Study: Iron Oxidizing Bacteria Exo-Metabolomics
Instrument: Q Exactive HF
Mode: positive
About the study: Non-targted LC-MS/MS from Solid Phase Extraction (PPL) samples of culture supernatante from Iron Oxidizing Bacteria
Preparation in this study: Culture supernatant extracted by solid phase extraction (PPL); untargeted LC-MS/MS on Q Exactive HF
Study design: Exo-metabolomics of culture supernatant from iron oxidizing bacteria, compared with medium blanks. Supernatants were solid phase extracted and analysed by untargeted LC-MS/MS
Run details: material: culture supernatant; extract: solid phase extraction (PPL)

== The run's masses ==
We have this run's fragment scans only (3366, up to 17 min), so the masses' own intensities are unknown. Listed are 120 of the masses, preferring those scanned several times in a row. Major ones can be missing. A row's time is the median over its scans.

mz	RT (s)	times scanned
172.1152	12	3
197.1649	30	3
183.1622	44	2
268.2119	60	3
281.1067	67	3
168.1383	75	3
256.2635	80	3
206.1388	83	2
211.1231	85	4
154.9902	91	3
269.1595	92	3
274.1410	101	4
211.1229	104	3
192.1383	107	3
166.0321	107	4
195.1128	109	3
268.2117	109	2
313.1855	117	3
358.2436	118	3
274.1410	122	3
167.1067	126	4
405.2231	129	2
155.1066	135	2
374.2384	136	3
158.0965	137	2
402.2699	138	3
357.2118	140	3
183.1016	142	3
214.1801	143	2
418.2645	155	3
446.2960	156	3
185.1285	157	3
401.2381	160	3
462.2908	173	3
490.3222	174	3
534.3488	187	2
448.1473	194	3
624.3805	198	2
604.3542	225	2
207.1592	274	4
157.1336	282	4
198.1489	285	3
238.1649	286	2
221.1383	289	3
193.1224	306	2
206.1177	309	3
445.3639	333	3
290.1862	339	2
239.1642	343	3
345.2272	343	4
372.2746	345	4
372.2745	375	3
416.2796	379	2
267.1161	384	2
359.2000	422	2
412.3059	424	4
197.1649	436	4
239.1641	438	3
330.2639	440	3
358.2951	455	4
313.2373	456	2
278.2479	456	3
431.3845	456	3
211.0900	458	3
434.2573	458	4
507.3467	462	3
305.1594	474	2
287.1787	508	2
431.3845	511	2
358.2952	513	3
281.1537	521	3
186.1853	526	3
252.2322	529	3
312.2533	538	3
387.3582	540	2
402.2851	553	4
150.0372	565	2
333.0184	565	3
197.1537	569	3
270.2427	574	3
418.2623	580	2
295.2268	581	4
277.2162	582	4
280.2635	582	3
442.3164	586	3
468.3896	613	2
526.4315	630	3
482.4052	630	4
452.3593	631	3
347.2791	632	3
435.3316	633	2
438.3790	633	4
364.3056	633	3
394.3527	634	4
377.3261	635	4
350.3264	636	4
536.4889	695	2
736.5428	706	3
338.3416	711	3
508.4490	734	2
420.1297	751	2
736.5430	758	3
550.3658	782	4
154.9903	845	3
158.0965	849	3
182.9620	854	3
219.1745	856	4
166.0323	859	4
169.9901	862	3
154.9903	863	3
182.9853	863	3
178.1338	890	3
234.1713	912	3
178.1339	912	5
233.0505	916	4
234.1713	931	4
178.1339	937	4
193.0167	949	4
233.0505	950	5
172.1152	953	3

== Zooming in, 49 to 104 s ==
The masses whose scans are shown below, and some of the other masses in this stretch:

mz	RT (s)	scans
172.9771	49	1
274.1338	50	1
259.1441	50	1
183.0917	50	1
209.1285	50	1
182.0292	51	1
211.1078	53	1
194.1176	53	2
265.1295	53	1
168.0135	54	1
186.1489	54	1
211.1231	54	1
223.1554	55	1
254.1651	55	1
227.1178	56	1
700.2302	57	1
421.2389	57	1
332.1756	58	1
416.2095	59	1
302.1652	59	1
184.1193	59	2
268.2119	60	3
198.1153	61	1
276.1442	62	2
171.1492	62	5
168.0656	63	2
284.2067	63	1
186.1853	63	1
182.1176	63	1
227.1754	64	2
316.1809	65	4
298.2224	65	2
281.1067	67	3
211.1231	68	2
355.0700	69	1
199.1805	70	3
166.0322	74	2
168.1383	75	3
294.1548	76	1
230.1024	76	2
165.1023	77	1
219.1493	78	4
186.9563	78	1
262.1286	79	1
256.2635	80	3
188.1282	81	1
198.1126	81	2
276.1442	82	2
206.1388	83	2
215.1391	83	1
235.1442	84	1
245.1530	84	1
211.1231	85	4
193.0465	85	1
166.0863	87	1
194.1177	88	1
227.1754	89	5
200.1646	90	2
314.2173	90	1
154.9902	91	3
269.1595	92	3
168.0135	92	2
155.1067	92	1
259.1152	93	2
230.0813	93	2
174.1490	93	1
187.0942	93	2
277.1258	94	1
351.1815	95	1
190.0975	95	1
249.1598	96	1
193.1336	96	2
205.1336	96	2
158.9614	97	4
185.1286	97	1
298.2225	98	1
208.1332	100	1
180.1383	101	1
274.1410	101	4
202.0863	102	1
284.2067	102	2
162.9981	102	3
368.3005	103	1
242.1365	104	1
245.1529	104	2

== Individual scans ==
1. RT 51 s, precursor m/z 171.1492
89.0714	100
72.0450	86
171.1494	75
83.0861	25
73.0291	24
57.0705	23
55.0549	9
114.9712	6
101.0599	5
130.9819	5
Ion C9H19N2O+, likely [M+H]+ of C9H18N2O; structure open.
Chance of each structure for C9H18N2O [M+H]+:
- 0.42 3-Cyclohexyl-1,1-dimethylurea, CN(C)C(=O)NC1CCCCC1
- 0.58 none of these
Peak assignments:
- 55.0549 = C4H7+
- 57.0705 = C4H9+
- 72.0450 = C3H6NO+ loss of C6H13N
- 83.0861 = C6H11+ loss of C3H8N2O
- 89.0714 = C3H9N2O+ loss of C6H10
- 171.1494 = C9H19N2O+ precursor

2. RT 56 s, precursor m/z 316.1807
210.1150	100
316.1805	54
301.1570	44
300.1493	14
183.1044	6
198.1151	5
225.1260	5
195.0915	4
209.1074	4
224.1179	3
Tentative composition C21H22N3+.
Chance of each structure for C21H21N3 [M+H]+:
- 0.27 CC1=CC(=C(c2ccc(N)cc2)c2ccc(N)c(C)c2)C=CC1=N
- 0.04 CN=C1C=CC(=C(c2ccc(N)cc2)c2ccc(NC)cc2)C=C1
- 0.69 none of these
Peak assignments:
- 195.0915 = C13H11N2+
- 209.1074 = C14H13N2+
- 210.1150 = C14H14N2+•
- 316.1805 = C21H22N3+ precursor

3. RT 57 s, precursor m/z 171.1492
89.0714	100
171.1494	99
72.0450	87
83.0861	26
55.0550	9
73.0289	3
Ion C9H19N2O+, likely [M+H]+ of C9H18N2O; structure open.
Chance of each structure for C9H18N2O [M+H]+:
- 0.15 3-Cyclohexyl-1,1-dimethylurea, CN(C)C(=O)NC1CCCCC1
- 0.85 none of these
Peak assignments:
- 55.0550 = C4H7+
- 72.0450 = C3H6NO+ loss of C6H13N
- 83.0861 = C6H11+ loss of C3H8N2O
- 89.0714 = C3H9N2O+ loss of C6H10
- 171.1494 = C9H19N2O+ precursor

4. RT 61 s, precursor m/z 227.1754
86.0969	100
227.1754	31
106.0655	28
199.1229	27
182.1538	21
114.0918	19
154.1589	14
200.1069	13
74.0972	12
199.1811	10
Tentatively Cyclo(L-leucyl-leucyl), CC(C)CC1NC(=O)C(CC(C)C)NC1=O or a related isomer (C12H22N2O2, [M+H]+). Class: Carboxylic acids and derivatives.
Chance of each structure for C12H22N2O2 [M+H]+:
- 0.11 Cyclo(L-leucyl-leucyl), CC(C)CC1NC(=O)C(CC(C)C)NC1=O
- 0.89 none of these
Peak assignments:
- 74.0972 = C4H12N+
- 86.0969 = C5H12N+
- 106.0655 = C7H8N+
- 114.0918 = C6H12NO+
- 154.1589 = C10H20N+ loss of C2H3NO2
- 182.1538 = C11H20NO+ loss of CH3NO
- 199.1811 = C11H23N2O+ loss of CO
- 227.1754 = C12H23N2O2+ precursor

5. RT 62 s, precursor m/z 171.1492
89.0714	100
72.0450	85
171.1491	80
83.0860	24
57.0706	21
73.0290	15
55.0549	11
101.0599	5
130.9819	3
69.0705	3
Ion C9H19N2O+, likely [M+H]+ of C9H18N2O; structure open.
Chance of each structure for C9H18N2O [M+H]+:
- 0.43 3-Cyclohexyl-1,1-dimethylurea, CN(C)C(=O)NC1CCCCC1
- 0.57 none of these
Peak assignments:
- 55.0549 = C4H7+
- 57.0706 = C4H9+
- 72.0450 = C3H6NO+ loss of C6H13N
- 83.0860 = C6H11+ loss of C3H8N2O
- 89.0714 = C3H9N2O+ loss of C6H10
- 171.1491 = C9H19N2O+ precursor

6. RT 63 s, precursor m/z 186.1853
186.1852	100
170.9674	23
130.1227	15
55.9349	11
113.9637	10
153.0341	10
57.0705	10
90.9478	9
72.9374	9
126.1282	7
Ion C11H24NO+, likely [M+H]+ of C11H23NO; structure open.

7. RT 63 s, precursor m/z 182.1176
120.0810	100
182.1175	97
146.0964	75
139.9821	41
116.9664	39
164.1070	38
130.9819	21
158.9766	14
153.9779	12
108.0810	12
Ion C10H16NO2+, likely [M+H]+ of C10H15NO2; structure open.
Peak assignments:
- 108.0810 = C7H10N+ loss of C3H6O2
- 120.0810 = C8H10N+ loss of C2H6O2
- 146.0964 = C10H12N+ loss of 2 H2O
- 164.1070 = C10H14NO+ loss of H2O
- 182.1175 = C10H16NO2+ precursor

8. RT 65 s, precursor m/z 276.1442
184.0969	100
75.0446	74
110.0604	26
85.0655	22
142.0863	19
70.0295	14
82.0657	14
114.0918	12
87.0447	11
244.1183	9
Ion C12H22NO6+, likely [M+H]+ of C12H21NO6; structure open.
Peak assignments:
- 70.0295 = C3H4NO+
- 75.0446 = C3H7O2+
- 82.0657 = C5H8N+
- 85.0655 = C5H9O+
- 87.0447 = C4H7O2+
- 110.0604 = C6H8NO+
- 114.0918 = C6H12NO+
- 142.0863 = C7H12NO2+
- 184.0969 = C9H14NO3+ loss of C3H8O3
- 244.1183 = C11H18NO5+ loss of CH4O

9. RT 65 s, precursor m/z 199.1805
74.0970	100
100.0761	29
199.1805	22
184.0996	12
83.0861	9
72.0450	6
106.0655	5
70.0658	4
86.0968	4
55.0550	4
Composition C11H23N2O+; not identified further. Class: Organic carbonic acids and derivatives. May be an in-source fragment.
Peak assignments:
- 55.0550 = C4H7+
- 70.0658 = C4H8N+
- 72.0450 = C3H6NO+
- 74.0970 = C4H12N+
- 83.0861 = C6H11+
- 86.0968 = C5H12N+
- 100.0761 = C5H10NO+ loss of C6H13N
- 106.0655 = C7H8N+
- 199.1805 = C11H23N2O+ precursor

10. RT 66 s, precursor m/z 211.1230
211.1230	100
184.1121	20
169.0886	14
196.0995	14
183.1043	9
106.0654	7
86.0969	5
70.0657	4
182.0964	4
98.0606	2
Ion C14H15N2+, likely [M+H]+ of C14H14N2; structure open.
Chance of each structure for C14H14N2 [M+H]+:
- 0.10 CN(c1ccccc1)c1ccc(C=N)cc1 (in silico)
- 0.90 none of these
Peak assignments:
- 70.0657 = C4H8N+
- 106.0654 = C7H8N+
- 169.0886 = C12H11N+•
- 182.0964 = C13H12N+ loss of CH3N
- 183.1043 = C13H13N+•
- 184.1121 = C13H14N+ loss of HCN
- 196.0995 = C13H12N2+•
- 211.1230 = C14H15N2+ precursor

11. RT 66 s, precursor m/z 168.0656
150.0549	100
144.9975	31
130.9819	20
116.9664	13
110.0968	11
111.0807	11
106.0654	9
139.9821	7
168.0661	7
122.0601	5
Ion C8H10NO3+, likely [M+H]+ of C8H9NO3; structure open.
Peak assignments:
- 106.0654 = C7H8N+ loss of CH2O3
- 122.0601 = C7H8NO+ loss of CH2O2
- 150.0549 = C8H8NO2+ loss of H2O
- 168.0661 = C8H10NO3+ precursor

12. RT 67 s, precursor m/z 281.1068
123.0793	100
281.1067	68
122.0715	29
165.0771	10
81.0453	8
[M+H]+ of C12H16N4O2S; best candidate, uncertain: Cc1ncc(Cn2c(C)c(CCO)sc2=O)c(N)n1.
Chance of each structure for C12H16N4O2S [M+H]+:
- 0.66 Cc1ncc(Cn2c(C)c(CCO)sc2=O)c(N)n1
- 0.34 none of these
Peak assignments:
- 81.0453 = C4H5N2+
- 122.0715 = C6H8N3+
- 123.0793 = C6H9N3+•
- 165.0771 = C7H9N4O+
- 281.1067 = C12H17N4O2S+ precursor

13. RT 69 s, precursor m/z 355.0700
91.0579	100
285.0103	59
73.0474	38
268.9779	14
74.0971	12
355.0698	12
Reads as siloxane background ion.

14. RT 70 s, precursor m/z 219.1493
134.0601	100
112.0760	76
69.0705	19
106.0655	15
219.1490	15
Ion C13H19N2O+, likely [M+H]+ of C13H18N2O; structure open.
Chance of each structure for C13H18N2O [M+H]+:
- 0.17 N-methyl-N-phenylpiperidine-1-carboxamide, CN(C(=O)N1CCCCC1)c1ccccc1
- 0.83 none of these
Peak assignments:
- 69.0705 = C5H9+
- 106.0655 = C7H8N+
- 112.0760 = C6H10NO+
- 134.0601 = C8H8NO+ loss of C5H11N
- 219.1490 = C13H19N2O+ precursor

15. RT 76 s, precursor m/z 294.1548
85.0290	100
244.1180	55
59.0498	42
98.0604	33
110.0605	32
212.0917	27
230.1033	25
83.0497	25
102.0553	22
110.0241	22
Ion C12H24NO7+, likely [M+H]+ of C12H23NO7; structure open. Class: Organooxygen compounds.
Peak assignments:
- 59.0498 = C3H7O+
- 83.0497 = C5H7O+
- 85.0290 = C4H5O2+
- 98.0604 = C5H8NO+
- 102.0553 = C4H8NO2+
- 110.0241 = C5H4NO2+
- 110.0605 = C6H8NO+
- 212.0917 = C10H14NO4+
- 230.1033 = C10H16NO5+
- 244.1180 = C11H18NO5+

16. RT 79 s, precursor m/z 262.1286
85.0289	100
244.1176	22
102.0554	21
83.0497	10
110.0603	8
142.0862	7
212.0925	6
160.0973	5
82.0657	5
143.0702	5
Ion C11H20NO6+, likely [M+H]+ of C11H19NO6; structure open.
Peak assignments:
- 82.0657 = C5H8N+
- 83.0497 = C5H7O+
- 85.0289 = C4H5O2+
- 102.0554 = C4H8NO2+
- 110.0603 = C6H8NO+
- 142.0862 = C7H12NO2+
- 143.0702 = C7H11O3+
- 160.0973 = C7H14NO3+
- 212.0925 = C10H14NO4+

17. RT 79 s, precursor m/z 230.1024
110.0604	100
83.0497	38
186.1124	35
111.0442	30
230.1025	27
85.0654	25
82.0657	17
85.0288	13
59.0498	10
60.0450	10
Composition C10H16NO5+; not identified further.
Peak assignments:
- 59.0498 = C3H7O+
- 60.0450 = C2H6NO+
- 82.0657 = C5H8N+
- 83.0497 = C5H7O+
- 85.0288 = C4H5O2+
- 85.0654 = C5H9O+
- 110.0604 = C6H8NO+
- 111.0442 = C6H7O2+
- 186.1124 = C9H16NO3+ loss of CO2
- 230.1025 = C10H16NO5+ precursor

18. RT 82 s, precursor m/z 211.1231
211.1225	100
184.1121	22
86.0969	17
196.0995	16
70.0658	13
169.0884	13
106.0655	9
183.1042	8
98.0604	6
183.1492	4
Ion C14H15N2+, likely [M+H]+ of C14H14N2; structure open.
Chance of each structure for C14H14N2 [M+H]+:
- 0.10 CN(c1ccccc1)c1ccc(C=N)cc1 (in silico)
- 0.90 none of these
Peak assignments:
- 70.0658 = C4H8N+
- 106.0655 = C7H8N+
- 169.0884 = C12H11N+•
- 183.1042 = C13H13N+•
- 184.1121 = C13H14N+ loss of HCN
- 196.0995 = C13H12N2+•
- 211.1225 = C14H15N2+ precursor

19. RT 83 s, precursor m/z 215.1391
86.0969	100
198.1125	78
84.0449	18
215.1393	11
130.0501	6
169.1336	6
Ion C10H19N2O3+, likely [M+H]+ of C10H18N2O3; structure open. Class: Carboxylic acids and derivatives.
Chance of each structure for C10H18N2O3 [M+H]+:
- 0.13 2-amino-5-oxo-5-piperidin-1-ylpentanoic acid, NC(CCC(=O)N1CCCCC1)C(=O)O (in silico)
- 0.87 none of these
Peak assignments:
- 84.0449 = C4H6NO+
- 86.0969 = C5H12N+
- 130.0501 = C5H8NO3+ loss of C5H11N
- 169.1336 = C9H17N2O+ loss of CH2O2
- 198.1125 = C10H16NO3+ loss of NH3
- 215.1393 = C10H19N2O3+ precursor

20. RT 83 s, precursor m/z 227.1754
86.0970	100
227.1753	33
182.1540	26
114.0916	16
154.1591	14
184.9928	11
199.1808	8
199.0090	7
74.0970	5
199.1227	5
Composition C12H23N2O2+; not identified further. Class: Carboxylic acids and derivatives.
Peak assignments:
- 74.0970 = C4H12N+
- 86.0970 = C5H12N+
- 114.0916 = C6H12NO+
- 154.1591 = C10H20N+ loss of C2H3NO2
- 182.1540 = C11H20NO+ loss of CH3NO
- 199.1808 = C11H23N2O+ loss of CO
- 227.1753 = C12H23N2O2+ precursor

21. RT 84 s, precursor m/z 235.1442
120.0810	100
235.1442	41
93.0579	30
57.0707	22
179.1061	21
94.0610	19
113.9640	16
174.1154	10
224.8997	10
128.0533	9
Composition C13H19N2O2+; not identified further. This ion alone may not settle the call.
Peak assignments:
- 57.0707 = C4H9+
- 93.0579 = C6H7N+•
- 120.0810 = C8H10N+
- 174.1154 = C11H14N2+•
- 235.1442 = C13H19N2O2+ precursor

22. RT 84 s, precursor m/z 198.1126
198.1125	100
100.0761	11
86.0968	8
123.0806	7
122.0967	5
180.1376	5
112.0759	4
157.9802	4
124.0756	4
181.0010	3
Appears at about the same time as scan 19, and the two masses fit one molecule, C10H18N2O3, as [M+H]+ there and [M+H-NH3]+ here. The ion is then C10H16NO3+.
Peak assignments:
- 86.0968 = C5H12N+
- 100.0761 = C5H10NO+ loss of C5H6O2
- 112.0759 = C6H10NO+ loss of C4H6O2
- 122.0967 = C8H12N+ loss of C2H4O3
- 123.0806 = C8H11O+ loss of C2H5NO2
- 124.0756 = C7H10NO+ loss of C3H6O2
- 198.1125 = C10H16NO3+ precursor

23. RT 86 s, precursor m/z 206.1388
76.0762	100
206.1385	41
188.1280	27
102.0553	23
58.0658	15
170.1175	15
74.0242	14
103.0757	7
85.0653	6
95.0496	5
Putatively Dexpanthenol (C9H19NO4, [M+H]+): C(O)C(C)(C)C(O)C(=O)NCCCO. (Fatty Acyls).
Peak assignments:
- 58.0658 = C3H8N+
- 74.0242 = C2H4NO2+
- 76.0762 = C3H10NO+
- 85.0653 = C5H9O+
- 95.0496 = C6H7O+
- 102.0553 = C4H8NO2+ (piece *C(=O)NCCCO)
- 103.0757 = C5H11O2+ (piece *C(O)C(C)(C)CO)
- 170.1175 = C9H16NO2+ loss of 2 H2O
- 188.1280 = C9H18NO3+ loss of H2O
- 206.1385 = C9H20NO4+ precursor

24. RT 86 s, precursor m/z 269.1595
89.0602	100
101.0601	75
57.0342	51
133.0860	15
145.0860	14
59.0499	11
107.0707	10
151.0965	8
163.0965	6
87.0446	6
Ion C11H25O7+, likely [M+H]+ of C11H24O7; structure open. Class: Glycerolipids.
Chance of each structure for C11H24O7 [M+H]+:
- 0.15 1,3-bis[2-(2-hydroxyethoxy)ethoxy]propan-2-ol, OCCOCCOCC(O)COCCOCCO
- 0.08 OCCOCCOCCOCC(O)COCCO (in silico)
- 0.08 OCCOCCOCCOCCOCC(O)CO
- 0.04 2-[2-[1,3-bis(2-hydroxyethoxy)propan-2-yloxy]ethoxy]ethanol, OCCOCCOC(COCCO)COCCO
- 0.65 none of these
Peak assignments:
- 57.0342 = C3H5O+
- 59.0499 = C3H7O+
- 87.0446 = C4H7O2+
- 89.0602 = C4H9O2+
- 101.0601 = C5H9O2+
- 107.0707 = C4H11O3+
- 133.0860 = C6H13O3+
- 145.0860 = C7H13O3+
- 151.0965 = C6H15O4+
- 163.0965 = C7H15O4+

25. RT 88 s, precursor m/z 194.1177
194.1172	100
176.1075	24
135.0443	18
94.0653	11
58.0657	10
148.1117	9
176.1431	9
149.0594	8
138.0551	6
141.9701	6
Composition C11H16NO2+; not identified further.
Peak assignments:
- 58.0657 = C3H8N+
- 94.0653 = C6H8N+
- 135.0443 = C8H7O2+ loss of C3H9N
- 138.0551 = C7H8NO2+ loss of C4H8
- 148.1117 = C10H14N+ loss of CH2O2
- 149.0594 = C9H9O2+ loss of C2H7N
- 176.1075 = C11H14NO+ loss of H2O
- 194.1172 = C11H16NO2+ precursor

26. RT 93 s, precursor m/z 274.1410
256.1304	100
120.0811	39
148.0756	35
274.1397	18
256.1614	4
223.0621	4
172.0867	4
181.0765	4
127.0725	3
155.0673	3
Losses from the precursor: H2O to 256.1304. Small ions: 148.0756 C9H10NO+, 120.0811 C8H10N+.

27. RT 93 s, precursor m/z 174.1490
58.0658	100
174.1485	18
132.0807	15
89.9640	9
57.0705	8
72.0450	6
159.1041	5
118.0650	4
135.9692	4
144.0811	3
Small ions: 72.0450 C3H6NO+, 57.0705 C4H9+.

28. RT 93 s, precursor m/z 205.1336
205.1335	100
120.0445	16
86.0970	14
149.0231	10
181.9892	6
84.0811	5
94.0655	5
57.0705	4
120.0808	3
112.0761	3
Ion C12H17N2O+, likely [M+H]+ of C12H16N2O; structure open.
Peak assignments:
- 57.0705 = C4H9+
- 84.0811 = C5H10N+
- 86.0970 = C5H12N+
- 94.0655 = C6H8N+
- 112.0761 = C6H10NO+ loss of C6H7N
- 120.0445 = C7H6NO+ loss of C5H11N
- 120.0808 = C8H10N+ loss of C4H7NO
- 205.1335 = C12H17N2O+ precursor

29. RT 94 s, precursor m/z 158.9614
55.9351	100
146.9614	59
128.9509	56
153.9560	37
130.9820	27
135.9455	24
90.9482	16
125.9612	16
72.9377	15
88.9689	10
Reads as salt cluster ion.

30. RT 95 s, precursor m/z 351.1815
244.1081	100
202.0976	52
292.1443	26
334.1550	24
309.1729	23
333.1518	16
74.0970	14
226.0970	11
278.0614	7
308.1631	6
Tentative composition C20H23N4O2+.
Peak assignments:
- 74.0970 = C4H12N+
- 202.0976 = C11H12N3O+
- 244.1081 = C13H14N3O2+
- 292.1443 = C18H18N3O+ loss of C2H5NO
- 334.1550 = C20H20N3O2+ loss of NH3

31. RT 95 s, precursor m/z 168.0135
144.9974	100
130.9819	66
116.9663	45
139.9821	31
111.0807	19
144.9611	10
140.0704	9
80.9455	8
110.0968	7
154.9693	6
Reads as inorganic or metal-containing ion.

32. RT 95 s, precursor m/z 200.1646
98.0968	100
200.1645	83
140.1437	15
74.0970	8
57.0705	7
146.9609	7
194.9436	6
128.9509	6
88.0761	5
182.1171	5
Composition C11H22NO2+; not identified further.
Peak assignments:
- 57.0705 = C4H9+
- 74.0970 = C4H12N+
- 88.0761 = C4H10NO+
- 98.0968 = C6H12N+
- 140.1437 = C9H18N+ loss of C2H4O2
- 200.1645 = C11H22NO2+ precursor

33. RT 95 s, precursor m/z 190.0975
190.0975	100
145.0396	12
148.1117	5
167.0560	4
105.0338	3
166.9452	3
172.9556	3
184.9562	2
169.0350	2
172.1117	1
Tentative composition C10H12N3O+.

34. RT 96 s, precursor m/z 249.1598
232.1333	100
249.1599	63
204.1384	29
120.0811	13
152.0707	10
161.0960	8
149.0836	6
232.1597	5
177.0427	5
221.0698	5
Composition C14H21N2O2+; not identified further.
Peak assignments:
- 120.0811 = C8H10N+
- 152.0707 = C8H10NO2+ loss of C6H11N
- 161.0960 = C11H13O+ loss of C3H8N2O
- 204.1384 = C13H18NO+ loss of CH3NO
- 232.1333 = C14H18NO2+ loss of NH3
- 249.1599 = C14H21N2O2+ precursor

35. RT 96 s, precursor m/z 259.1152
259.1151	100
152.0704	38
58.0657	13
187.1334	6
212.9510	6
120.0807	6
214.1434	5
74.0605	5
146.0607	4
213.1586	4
Small ions: 120.0807 C8H10N+, 74.0605 C3H8NO+, 58.0657 C3H8N+.

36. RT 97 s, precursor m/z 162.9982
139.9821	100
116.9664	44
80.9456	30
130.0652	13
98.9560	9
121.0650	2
Reads as inorganic or metal-containing ion.

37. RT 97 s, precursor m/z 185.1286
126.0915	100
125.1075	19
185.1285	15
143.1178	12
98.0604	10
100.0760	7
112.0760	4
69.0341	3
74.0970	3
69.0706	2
Composition C9H17N2O2+; not identified further. Class: Pyrrolidines.
Peak assignments:
- 98.0604 = C5H8NO+ loss of C4H9NO
- 100.0760 = C5H10NO+ loss of C4H7NO
- 112.0760 = C6H10NO+ loss of C3H7NO
- 125.1075 = C7H13N2+ loss of C2H4O2
- 126.0915 = C7H12NO+ loss of C2H5NO
- 143.1178 = C7H15N2O+ loss of C2H2O
- 185.1285 = C9H17N2O2+ precursor

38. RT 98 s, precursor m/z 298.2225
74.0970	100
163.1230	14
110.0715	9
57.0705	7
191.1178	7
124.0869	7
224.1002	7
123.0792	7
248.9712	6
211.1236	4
Small ions: 163.1230 C10H15N2+, 124.0869 C6H10N3+, 110.0715 C5H8N3+, 74.0970 C4H12N+, 57.0705 C4H9+.

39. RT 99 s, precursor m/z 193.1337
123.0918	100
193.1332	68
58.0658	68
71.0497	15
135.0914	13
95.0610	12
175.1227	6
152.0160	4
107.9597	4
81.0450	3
Composition C11H17N2O+; not identified further.
Peak assignments:
- 58.0658 = C3H8N+
- 71.0497 = C4H7O+
- 95.0610 = C5H7N2+ loss of C6H10O
- 123.0918 = C7H11N2+ loss of C4H6O
- 135.0914 = C8H11N2+ loss of C3H6O
- 175.1227 = C11H15N2+ loss of H2O
- 193.1332 = C11H17N2O+ precursor

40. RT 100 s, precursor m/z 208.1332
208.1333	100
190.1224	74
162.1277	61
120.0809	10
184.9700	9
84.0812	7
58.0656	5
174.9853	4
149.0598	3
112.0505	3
Composition C12H18NO2+; not identified further.
Peak assignments:
- 58.0656 = C3H8N+
- 84.0812 = C5H10N+
- 120.0809 = C8H10N+ loss of C4H8O2
- 149.0598 = C9H9O2+ loss of C3H9N
- 162.1277 = C11H16N+ loss of CH2O2
- 190.1224 = C12H16NO+ loss of H2O
- 208.1333 = C12H18NO2+ precursor

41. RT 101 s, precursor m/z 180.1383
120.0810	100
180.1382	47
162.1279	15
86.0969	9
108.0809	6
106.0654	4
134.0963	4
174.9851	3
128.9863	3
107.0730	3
Composition C11H18NO+; not identified further.
Peak assignments:
- 86.0969 = C5H12N+ loss of C6H6O
- 106.0654 = C7H8N+ loss of C4H10O
- 108.0809 = C7H10N+ loss of C4H8O
- 120.0810 = C8H10N+ loss of C3H8O
- 162.1279 = C11H16N+ loss of H2O
- 180.1382 = C11H18NO+ precursor

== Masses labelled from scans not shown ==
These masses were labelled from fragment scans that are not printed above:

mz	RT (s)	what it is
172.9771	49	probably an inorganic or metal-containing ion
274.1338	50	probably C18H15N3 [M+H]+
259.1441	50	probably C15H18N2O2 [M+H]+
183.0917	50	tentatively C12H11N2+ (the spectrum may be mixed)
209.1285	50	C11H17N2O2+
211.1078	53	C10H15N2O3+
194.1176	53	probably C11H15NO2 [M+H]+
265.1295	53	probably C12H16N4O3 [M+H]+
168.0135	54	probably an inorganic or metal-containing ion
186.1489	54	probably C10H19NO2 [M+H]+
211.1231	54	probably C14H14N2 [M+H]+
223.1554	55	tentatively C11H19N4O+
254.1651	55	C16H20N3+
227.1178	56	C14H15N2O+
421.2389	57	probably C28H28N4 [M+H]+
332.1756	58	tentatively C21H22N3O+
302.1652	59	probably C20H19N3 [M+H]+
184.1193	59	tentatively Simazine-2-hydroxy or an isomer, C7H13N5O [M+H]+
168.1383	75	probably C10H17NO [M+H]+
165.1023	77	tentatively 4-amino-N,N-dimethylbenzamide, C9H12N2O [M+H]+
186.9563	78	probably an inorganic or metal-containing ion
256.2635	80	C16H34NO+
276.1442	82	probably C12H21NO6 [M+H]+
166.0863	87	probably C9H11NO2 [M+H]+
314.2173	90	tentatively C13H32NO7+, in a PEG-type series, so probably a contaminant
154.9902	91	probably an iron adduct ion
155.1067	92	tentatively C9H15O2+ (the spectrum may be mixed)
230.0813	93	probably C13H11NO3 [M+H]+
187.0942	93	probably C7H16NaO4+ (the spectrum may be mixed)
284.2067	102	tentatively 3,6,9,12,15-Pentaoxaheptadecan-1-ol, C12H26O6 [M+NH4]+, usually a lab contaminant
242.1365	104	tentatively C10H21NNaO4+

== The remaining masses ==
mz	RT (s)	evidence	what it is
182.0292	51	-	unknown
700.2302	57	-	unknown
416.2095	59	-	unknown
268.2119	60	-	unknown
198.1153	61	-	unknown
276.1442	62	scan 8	probably C12H21NO6 [M+H]+
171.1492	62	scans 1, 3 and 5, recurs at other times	probably C9H18N2O [M+H]+ (perhaps background, or a peak's tail)
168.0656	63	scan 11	probably C8H9NO3 [M+H]+
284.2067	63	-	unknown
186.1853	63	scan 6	probably C11H23NO [M+H]+
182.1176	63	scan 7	probably C10H15NO2 [M+H]+
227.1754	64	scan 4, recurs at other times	tentatively Cyclo(L-leucyl-leucyl) or an isomer, C12H22N2O2 [M+H]+ (perhaps background, or a peak's tail)
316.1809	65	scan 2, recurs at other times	tentatively C21H22N3+ (perhaps background, or a peak's tail)
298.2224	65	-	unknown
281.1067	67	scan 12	tentatively Cc1ncc(Cn2c(C)c(CCO)sc2=O)c(N)n1, C12H16N4O2S [M+H]+
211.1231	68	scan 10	probably C14H14N2 [M+H]+
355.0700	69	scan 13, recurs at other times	probably a siloxane background ion (perhaps background, or a peak's tail)
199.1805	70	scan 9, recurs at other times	C11H23N2O+ (perhaps background, or a peak's tail)
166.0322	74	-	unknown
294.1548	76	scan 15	probably C12H23NO7 [M+H]+
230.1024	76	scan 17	C10H16NO5+
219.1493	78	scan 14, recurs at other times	probably C13H18N2O [M+H]+ (perhaps background, or a peak's tail)
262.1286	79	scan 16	probably C11H19NO6 [M+H]+
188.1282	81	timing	probably [M+H-H2O]+ of the molecule that gives 206.1388 (putatively Dexpanthenol)
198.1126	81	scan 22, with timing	probably [M+H-NH3]+ of the molecule that gives 215.1391 (C10H18N2O3)
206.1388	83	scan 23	putatively Dexpanthenol, C9H19NO4 [M+H]+
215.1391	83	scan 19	probably C10H18N2O3 [M+H]+
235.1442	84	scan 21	probably C13H19N2O2+
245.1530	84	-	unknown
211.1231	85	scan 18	probably C14H14N2 [M+H]+
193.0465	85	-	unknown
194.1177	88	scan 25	C11H16NO2+
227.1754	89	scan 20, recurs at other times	C12H23N2O2+ (perhaps background, or a peak's tail)
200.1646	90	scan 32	C11H22NO2+
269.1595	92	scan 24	probably C11H24O7 [M+H]+, in a PEG-type series, so probably a contaminant
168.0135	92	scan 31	probably an inorganic or metal-containing ion
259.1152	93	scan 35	unknown
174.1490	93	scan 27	unknown
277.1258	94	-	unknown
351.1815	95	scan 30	tentatively C20H23N4O2+
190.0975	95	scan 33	tentatively C10H12N3O+
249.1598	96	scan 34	C14H21N2O2+
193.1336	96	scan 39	C11H17N2O+
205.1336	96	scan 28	probably C12H16N2O [M+H]+
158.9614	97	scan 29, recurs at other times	probably a salt cluster ion (perhaps background, or a peak's tail)
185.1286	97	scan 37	C9H17N2O2+
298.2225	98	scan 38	unknown
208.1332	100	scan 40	C12H18NO2+
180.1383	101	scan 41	C11H18NO+
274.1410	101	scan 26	unknown
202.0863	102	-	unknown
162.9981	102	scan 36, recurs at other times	probably an inorganic or metal-containing ion (perhaps background, or a peak's tail)
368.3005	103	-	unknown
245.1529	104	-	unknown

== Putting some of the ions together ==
- At 83 s, 2 masses probably come from one molecule, putatively Dexpanthenol (C9H19NO4): 206.1388 [M+H]+ and 188.1282 [M+H-H2O]+.
- At 83 s, 2 masses probably come from one molecule, C10H18N2O3: 215.1391 [M+H]+ and 198.1126 [M+H-NH3]+.